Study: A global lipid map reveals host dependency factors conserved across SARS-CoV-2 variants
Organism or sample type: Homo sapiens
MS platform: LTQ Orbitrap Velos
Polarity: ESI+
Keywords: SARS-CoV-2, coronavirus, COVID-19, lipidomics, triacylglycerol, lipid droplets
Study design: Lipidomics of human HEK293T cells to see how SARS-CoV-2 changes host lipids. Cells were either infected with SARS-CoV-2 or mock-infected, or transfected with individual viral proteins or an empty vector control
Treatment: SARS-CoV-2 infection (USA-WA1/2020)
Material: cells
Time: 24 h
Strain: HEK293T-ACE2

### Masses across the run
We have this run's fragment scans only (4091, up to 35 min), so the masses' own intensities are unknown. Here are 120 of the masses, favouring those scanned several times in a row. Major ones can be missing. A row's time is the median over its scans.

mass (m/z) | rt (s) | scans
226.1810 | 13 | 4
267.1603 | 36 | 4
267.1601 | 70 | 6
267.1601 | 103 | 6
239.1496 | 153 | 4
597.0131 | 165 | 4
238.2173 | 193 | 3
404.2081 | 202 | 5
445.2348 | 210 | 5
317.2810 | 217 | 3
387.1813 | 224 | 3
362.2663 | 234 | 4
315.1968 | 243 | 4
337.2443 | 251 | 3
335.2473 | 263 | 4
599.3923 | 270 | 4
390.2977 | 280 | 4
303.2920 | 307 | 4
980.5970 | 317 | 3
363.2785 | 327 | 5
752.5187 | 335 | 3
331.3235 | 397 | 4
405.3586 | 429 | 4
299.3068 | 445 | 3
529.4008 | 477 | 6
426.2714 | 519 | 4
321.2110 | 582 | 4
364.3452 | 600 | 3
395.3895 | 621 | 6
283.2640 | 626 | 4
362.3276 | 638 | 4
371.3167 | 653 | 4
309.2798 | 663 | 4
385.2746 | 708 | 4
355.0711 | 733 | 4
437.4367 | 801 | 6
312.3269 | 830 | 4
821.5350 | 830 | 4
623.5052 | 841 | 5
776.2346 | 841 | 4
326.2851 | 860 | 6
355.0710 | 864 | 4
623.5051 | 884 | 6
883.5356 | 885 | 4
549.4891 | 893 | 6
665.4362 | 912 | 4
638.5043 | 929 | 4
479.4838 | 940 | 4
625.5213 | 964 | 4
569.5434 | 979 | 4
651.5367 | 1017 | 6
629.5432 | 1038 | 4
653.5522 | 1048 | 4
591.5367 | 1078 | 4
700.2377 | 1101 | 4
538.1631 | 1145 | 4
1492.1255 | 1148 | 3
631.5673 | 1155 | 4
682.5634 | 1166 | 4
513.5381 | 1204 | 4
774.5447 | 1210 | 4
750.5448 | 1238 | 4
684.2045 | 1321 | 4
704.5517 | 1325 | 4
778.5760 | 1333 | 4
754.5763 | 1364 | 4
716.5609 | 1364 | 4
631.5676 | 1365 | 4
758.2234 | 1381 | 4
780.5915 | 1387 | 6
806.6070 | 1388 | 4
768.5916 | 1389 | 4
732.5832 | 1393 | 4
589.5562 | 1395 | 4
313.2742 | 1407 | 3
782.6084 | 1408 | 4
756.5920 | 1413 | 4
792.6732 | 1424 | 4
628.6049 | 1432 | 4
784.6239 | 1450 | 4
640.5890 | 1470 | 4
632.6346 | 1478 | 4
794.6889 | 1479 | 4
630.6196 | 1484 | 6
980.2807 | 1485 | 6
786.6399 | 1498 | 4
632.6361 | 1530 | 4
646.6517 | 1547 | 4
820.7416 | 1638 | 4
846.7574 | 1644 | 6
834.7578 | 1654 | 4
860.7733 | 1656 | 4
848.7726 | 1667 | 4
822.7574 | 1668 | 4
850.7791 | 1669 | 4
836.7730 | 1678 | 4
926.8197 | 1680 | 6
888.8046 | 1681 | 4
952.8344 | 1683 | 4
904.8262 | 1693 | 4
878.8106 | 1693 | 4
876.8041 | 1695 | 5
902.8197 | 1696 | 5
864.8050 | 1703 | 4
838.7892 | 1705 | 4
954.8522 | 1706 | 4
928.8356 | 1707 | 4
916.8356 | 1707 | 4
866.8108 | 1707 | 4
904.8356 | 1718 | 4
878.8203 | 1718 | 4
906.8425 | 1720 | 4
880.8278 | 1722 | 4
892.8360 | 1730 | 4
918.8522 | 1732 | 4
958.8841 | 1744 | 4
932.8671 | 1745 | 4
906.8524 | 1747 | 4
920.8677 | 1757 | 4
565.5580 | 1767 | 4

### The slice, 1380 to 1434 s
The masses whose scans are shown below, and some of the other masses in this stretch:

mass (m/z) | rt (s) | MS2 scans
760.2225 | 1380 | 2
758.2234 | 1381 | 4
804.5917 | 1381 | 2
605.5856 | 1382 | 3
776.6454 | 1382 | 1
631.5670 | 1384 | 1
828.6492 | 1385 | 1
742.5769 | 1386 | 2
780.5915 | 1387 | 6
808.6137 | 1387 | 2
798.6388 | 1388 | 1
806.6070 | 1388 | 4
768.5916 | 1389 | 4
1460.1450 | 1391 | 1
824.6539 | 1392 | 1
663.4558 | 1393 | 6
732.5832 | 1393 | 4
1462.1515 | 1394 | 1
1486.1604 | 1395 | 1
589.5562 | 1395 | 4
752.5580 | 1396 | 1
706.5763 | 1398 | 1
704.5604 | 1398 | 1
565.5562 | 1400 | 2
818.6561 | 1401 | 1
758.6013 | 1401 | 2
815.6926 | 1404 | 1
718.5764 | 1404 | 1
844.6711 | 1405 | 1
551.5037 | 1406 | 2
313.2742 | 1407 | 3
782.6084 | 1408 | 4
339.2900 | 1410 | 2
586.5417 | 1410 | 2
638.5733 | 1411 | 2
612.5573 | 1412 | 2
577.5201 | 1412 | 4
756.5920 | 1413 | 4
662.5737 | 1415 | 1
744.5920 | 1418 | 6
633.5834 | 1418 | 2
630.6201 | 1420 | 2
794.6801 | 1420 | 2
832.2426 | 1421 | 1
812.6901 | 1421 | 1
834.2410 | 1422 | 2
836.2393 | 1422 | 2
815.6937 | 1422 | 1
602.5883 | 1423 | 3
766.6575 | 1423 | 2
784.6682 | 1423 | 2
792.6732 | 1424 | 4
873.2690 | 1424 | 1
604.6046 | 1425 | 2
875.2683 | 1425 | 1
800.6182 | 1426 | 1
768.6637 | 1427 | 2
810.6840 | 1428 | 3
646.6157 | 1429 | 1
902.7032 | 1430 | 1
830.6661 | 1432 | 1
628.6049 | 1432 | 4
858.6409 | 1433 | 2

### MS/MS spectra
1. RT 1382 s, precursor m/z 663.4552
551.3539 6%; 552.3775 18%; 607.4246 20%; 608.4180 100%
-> Likely Tris(2,4-di-tert-butylphenyl)phosphate, CC(C)(C)c1ccc(OP(=O)(Oc2ccc(C(C)(C)C)cc2C(C)(C)C)Oc2ccc(C(C)(C)C)cc2C(C)(C)C)c(C(C)(C)C)c1 (C42H63O4P, [M+H]+). This scan alone may not settle the call.
Chance of each structure for C42H63O4P [M+H]+: Tris(2,4-di-tert-butylphenyl)phosphate, CC(C)(C)c1ccc(OP(=O)(Oc2ccc(C(C)(C)C)cc2C(C)(C)C)Oc2ccc(C(C)(C)C)cc2C(C)(C)C)c(C(C)(C)C)c1 (0.75) | other (0.25)

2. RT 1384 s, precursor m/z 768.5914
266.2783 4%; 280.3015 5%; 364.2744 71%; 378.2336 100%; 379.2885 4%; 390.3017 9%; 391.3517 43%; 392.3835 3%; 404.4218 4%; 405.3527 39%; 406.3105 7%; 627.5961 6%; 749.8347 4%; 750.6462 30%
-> Tentative composition C44H83NO7P+. This scan alone may not settle the call.
Fragment ions: m/z 280.3015 C19H38N+ | m/z 378.2336 C22H35O3P+• | m/z 390.3017 C24H40NO3+

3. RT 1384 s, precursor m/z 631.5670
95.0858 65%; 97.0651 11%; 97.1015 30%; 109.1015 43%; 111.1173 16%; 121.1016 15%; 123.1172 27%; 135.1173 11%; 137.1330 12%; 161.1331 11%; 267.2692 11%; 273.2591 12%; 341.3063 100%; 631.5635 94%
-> Tentative formulas, best first: C41H75O4+, score 0.88. Top candidate: [M+H]+ of C41H74O4. Assuming C41H75O4+: fragment formulas: 341.3063 C21H41O3+, 273.2591 C20H33+, 267.2692 C18H35O+, 161.1331 C12H17+, 137.1330 C10H17+, 135.1173 C10H15+, 123.1172 C9H15+, 121.1016 C9H13+, 111.1173 C8H15+, 109.1015 C8H13+, 97.1015 C7H13+, 97.0651 C6H9O+, 95.0858 C7H11+. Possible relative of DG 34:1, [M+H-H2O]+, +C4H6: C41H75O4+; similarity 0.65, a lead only.

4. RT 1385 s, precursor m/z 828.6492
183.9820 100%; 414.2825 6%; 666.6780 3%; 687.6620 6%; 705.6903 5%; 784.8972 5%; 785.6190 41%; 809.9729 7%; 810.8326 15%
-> Tentative composition C47H91NO8P+. This scan alone may not settle the call. Some main peaks are unassigned, so the spectrum may be mixed.

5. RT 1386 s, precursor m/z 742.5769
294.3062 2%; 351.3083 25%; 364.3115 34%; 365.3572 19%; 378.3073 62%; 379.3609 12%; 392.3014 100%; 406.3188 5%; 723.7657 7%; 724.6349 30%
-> Tentative composition C42H81NO7P+.

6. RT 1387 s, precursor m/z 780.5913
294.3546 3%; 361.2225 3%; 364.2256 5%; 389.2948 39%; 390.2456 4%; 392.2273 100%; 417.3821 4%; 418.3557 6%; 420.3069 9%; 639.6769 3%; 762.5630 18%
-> Tentative composition C45H83NO7P+.
Fragment ions: m/z 364.2256 C17H35NO5P+ | m/z 389.2948 C24H39NO3+• | m/z 390.2456 C26H32NO2+

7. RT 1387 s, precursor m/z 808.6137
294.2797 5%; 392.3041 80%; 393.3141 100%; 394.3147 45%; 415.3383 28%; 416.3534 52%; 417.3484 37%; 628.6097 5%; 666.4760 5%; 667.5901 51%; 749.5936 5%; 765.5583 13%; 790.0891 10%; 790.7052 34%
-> Tentative composition C47H85NO7P+. The selected precursor is its M+2 isotope peak.

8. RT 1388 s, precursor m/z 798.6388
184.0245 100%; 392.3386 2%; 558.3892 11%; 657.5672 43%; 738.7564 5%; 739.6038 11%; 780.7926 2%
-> Tentative composition C46H89NO7P+. This scan alone may not settle the call.

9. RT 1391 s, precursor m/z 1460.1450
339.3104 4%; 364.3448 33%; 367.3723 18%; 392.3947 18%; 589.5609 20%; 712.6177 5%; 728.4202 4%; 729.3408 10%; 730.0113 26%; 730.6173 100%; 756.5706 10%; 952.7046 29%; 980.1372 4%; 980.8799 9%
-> Tentative composition C82H161N2O14P2+. This ion alone may not settle the call. Some main peaks are unassigned, so the spectrum may be mixed.

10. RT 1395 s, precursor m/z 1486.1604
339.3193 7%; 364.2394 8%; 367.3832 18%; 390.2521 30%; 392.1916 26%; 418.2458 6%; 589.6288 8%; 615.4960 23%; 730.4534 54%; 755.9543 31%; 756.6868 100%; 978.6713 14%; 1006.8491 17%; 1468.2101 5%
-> Tentative composition C82H164N2NaO14P2+. This ion alone may not settle the call. Some main peaks are unassigned, so the spectrum may be mixed.

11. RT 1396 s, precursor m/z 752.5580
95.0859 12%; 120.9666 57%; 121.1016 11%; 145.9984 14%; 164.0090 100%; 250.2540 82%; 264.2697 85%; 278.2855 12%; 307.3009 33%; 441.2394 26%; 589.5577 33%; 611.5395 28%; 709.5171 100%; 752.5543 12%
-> C41H80NNaO7P+; most likely C41H80NO7P as [M+Na]+. No structure assigned. This scan alone may not settle the call.
Fragment ions: m/z 95.0859 C7H11+ | m/z 121.1016 C9H13+ | m/z 145.9984 C2H6NNaO3P+ | m/z 164.0090 C2H8NNaO4P+ | m/z 250.2540 C17H32N+ | m/z 264.2697 C18H34N+ | m/z 278.2855 C19H36N+ | m/z 307.3009 C21H39O+ | m/z 441.2394 C21H39NaO6P+ | m/z 611.5395 C39H72NaO3+ | m/z 709.5171 C39H75NaO7P+ | m/z 752.5543 precursor

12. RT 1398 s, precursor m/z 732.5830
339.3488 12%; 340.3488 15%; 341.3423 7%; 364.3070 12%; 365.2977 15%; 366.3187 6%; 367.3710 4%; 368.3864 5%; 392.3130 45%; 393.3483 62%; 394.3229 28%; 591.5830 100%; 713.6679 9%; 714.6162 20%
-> Tentative composition C41H81NO7P+. The selected precursor is its M+2 isotope peak.

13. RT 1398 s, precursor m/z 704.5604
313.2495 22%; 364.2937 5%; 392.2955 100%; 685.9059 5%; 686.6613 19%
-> Lipid PE O-34:1 (C39H78NO7P, [M+H]+); chains and positions are not fixed. This scan alone may not settle the call.
Fragment ions: m/z 392.2955 C20H43NO4P+

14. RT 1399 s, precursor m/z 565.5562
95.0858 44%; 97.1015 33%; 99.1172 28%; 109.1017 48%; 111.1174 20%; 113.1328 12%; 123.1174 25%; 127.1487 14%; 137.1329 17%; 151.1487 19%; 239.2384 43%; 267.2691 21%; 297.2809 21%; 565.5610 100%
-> Tentative formulas, best first: C37H73O3+, score 0.84. Top candidate: [M+H]+ of C37H72O3. Assuming C37H73O3+: peaks explained: 297.2809 C19H37O2+, 267.2691 C18H35O+, 239.2384 C16H31O+, 151.1487 C11H19+, 137.1329 C10H17+, 127.1487 C9H19+, 123.1174 C9H15+, 113.1328 C8H17+, 111.1174 C8H15+, 109.1017 C8H13+, 99.1172 C7H15+, 97.1015 C7H13+, 95.0858 C7H11+.

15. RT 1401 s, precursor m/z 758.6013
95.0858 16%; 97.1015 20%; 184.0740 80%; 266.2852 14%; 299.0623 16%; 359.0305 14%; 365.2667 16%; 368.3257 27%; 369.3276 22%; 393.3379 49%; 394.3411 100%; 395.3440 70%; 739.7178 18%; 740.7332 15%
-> Low-mass fragments fit 97.1015 C7H13+, 95.0858 C7H11+.

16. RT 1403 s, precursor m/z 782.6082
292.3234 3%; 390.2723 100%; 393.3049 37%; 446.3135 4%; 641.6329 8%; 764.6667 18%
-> Tentative composition C45H85NO7P+. Some main peaks are unassigned, so the spectrum may be mixed.

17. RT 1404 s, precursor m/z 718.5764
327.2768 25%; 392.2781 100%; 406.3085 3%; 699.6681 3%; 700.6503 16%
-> Tentative composition C40H81NO7P+.

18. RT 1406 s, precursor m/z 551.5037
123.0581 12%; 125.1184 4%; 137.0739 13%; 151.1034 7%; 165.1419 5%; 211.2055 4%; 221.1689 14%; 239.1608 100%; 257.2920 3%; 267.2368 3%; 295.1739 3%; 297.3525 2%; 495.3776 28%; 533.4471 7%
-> Composition C35H67O4+; not identified further. This scan alone may not settle the call. Some main peaks are unassigned, so the spectrum may be mixed.

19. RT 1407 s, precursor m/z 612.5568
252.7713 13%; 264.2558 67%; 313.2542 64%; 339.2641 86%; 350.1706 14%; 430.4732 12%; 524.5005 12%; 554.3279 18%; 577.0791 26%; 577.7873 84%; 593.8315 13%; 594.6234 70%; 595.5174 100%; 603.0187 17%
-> Tentative composition C37H74NO5+.

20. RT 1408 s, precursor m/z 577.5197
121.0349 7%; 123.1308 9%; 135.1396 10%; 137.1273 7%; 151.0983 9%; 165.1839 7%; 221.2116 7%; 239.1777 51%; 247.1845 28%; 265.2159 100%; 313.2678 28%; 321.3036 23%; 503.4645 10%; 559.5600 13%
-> Tentative composition C37H69O4+. This scan alone may not settle the call.

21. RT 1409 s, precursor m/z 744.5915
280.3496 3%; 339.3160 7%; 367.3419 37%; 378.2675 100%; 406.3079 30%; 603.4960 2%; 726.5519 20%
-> Tentative composition C42H83NO7P+. This scan alone may not settle the call.

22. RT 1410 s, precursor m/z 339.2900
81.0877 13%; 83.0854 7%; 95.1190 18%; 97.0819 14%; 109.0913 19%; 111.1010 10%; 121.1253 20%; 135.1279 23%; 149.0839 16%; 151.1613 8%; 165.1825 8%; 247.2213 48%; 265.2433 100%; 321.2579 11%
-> Composition C21H39O3+; not identified further. This scan alone may not settle the call. Some main peaks are unassigned, so the spectrum may be mixed.

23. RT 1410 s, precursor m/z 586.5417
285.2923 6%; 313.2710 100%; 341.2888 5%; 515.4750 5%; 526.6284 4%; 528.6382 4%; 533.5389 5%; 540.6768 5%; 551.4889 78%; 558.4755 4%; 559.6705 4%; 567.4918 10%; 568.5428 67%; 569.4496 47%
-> Tentative composition C35H72NO5+.

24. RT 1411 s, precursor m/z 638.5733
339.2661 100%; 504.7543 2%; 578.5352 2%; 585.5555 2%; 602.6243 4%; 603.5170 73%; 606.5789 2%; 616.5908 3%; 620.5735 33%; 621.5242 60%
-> Tentative composition C39H76NO5+. This scan alone may not settle the call.

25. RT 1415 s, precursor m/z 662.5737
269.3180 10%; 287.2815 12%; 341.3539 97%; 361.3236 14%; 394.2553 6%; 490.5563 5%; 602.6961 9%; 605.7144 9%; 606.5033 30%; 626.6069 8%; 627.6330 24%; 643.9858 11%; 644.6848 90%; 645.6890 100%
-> Tentative composition C41H76NO5+. This scan alone may not settle the call. Some main peaks are unassigned, so the spectrum may be mixed.

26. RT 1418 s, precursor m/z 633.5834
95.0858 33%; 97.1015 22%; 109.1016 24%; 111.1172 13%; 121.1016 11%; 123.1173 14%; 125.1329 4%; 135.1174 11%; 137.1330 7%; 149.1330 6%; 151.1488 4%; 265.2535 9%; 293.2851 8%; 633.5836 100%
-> Tentative composition C41H77O4+.
Fragment ions: m/z 95.0858 C7H11+ | m/z 97.1015 C7H13+ | m/z 109.1016 C8H13+ | m/z 111.1172 C8H15+ | m/z 121.1016 C9H13+ | m/z 123.1173 C9H15+ | m/z 125.1329 C9H17+ | m/z 135.1174 C10H15+ | m/z 137.1330 C10H17+ | m/z 149.1330 C11H17+ | m/z 151.1488 C11H19+ | m/z 265.2535 C18H33O+ | m/z 293.2851 C20H37O+ | m/z 633.5836 precursor

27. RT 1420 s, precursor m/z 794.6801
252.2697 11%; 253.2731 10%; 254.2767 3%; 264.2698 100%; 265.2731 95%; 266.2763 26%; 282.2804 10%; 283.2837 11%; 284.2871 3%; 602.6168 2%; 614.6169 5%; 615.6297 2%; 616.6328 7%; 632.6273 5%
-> Tentative composition C48H90NO7+. The selected precursor is its M+2 isotope peak.

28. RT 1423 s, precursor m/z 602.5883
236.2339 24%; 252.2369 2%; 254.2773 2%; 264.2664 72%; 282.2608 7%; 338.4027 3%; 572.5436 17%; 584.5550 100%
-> A weak lead: Cer 40:2;O2, C40H77NO3, [M+H-H2O]+. This scan alone may not settle the call.
Fragment ions: m/z 572.5436 C38H70NO2+ | m/z 584.5550 C40H72O2+•

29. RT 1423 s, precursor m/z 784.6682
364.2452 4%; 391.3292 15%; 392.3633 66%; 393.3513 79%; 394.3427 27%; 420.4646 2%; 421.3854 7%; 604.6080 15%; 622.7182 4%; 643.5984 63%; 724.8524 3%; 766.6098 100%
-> Tentative composition C46H90NO8+.

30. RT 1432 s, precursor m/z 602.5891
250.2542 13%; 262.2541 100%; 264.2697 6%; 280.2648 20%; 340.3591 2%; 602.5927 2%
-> Composition C40H76NO2+; not identified further. Class: Fatty Acyls.
Fragment ions: m/z 250.2542 C17H32N+ | m/z 262.2541 C18H32N+ | m/z 264.2697 C18H34N+ | m/z 280.2648 C18H34NO+ | m/z 602.5927 precursor

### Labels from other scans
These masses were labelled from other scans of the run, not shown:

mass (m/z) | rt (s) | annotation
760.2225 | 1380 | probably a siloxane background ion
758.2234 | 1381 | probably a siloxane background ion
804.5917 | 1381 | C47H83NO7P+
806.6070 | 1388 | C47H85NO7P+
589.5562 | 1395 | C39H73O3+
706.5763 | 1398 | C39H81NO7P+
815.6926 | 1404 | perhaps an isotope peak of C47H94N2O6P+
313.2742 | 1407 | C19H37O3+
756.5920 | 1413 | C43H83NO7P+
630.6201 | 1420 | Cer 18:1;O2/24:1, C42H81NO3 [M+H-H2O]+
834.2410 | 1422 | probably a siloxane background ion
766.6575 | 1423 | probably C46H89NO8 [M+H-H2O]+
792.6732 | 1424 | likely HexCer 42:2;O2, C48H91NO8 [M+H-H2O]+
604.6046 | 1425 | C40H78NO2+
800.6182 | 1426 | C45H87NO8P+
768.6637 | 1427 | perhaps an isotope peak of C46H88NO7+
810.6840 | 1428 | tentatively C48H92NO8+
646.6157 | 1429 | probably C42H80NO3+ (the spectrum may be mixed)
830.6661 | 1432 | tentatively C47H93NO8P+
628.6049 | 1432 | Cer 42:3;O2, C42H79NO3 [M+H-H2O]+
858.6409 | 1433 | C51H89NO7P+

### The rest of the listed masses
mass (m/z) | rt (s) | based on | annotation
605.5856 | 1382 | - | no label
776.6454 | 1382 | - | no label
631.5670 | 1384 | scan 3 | no label
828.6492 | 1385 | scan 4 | tentatively C47H91NO8P+ (the spectrum may be mixed)
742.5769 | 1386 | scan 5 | tentatively C42H81NO7P+
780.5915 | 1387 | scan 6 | tentatively C45H83NO7P+
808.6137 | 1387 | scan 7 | perhaps an isotope peak of C47H85NO7P+
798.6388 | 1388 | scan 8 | tentatively C46H89NO7P+
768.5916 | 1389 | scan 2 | tentatively C44H83NO7P+
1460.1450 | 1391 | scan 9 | tentatively C82H161N2O14P2+ (the spectrum may be mixed)
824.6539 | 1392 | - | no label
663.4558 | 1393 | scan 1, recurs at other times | likely Tris(2,4-di-tert-butylphenyl)phosphate, C42H63O4P [M+H]+, usually a lab contaminant (perhaps background, or a peak's tail)
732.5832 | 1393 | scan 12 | perhaps an isotope peak of C41H81NO7P+
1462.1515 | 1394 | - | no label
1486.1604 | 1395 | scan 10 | tentatively C82H164N2NaO14P2+ (the spectrum may be mixed)
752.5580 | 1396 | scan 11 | probably C41H80NO7P [M+Na]+
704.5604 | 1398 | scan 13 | likely PE O-34:1, C39H78NO7P [M+H]+
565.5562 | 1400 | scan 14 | no label
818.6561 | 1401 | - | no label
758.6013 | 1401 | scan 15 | no label
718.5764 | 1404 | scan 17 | tentatively C40H81NO7P+
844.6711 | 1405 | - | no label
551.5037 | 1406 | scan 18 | probably C35H67O4+ (the spectrum may be mixed)
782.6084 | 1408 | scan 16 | tentatively C45H85NO7P+ (the spectrum may be mixed)
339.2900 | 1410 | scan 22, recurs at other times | probably C21H39O3+ (the spectrum may be mixed) (perhaps background, or a peak's tail)
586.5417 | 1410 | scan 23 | tentatively C35H72NO5+
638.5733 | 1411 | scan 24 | tentatively C39H76NO5+
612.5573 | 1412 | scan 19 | tentatively C37H74NO5+
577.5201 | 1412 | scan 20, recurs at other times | tentatively C37H69O4+ (perhaps background, or a peak's tail)
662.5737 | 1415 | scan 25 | tentatively C41H76NO5+ (the spectrum may be mixed)
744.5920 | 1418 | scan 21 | tentatively C42H83NO7P+
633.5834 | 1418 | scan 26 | tentatively C41H77O4+
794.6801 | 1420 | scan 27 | perhaps an isotope peak of C48H90NO7+
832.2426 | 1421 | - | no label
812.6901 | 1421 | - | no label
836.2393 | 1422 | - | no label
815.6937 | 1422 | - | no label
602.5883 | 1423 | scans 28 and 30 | tentatively Cer 40:2;O2, C40H77NO3 [M+H-H2O]+
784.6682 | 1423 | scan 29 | tentatively C46H90NO8+
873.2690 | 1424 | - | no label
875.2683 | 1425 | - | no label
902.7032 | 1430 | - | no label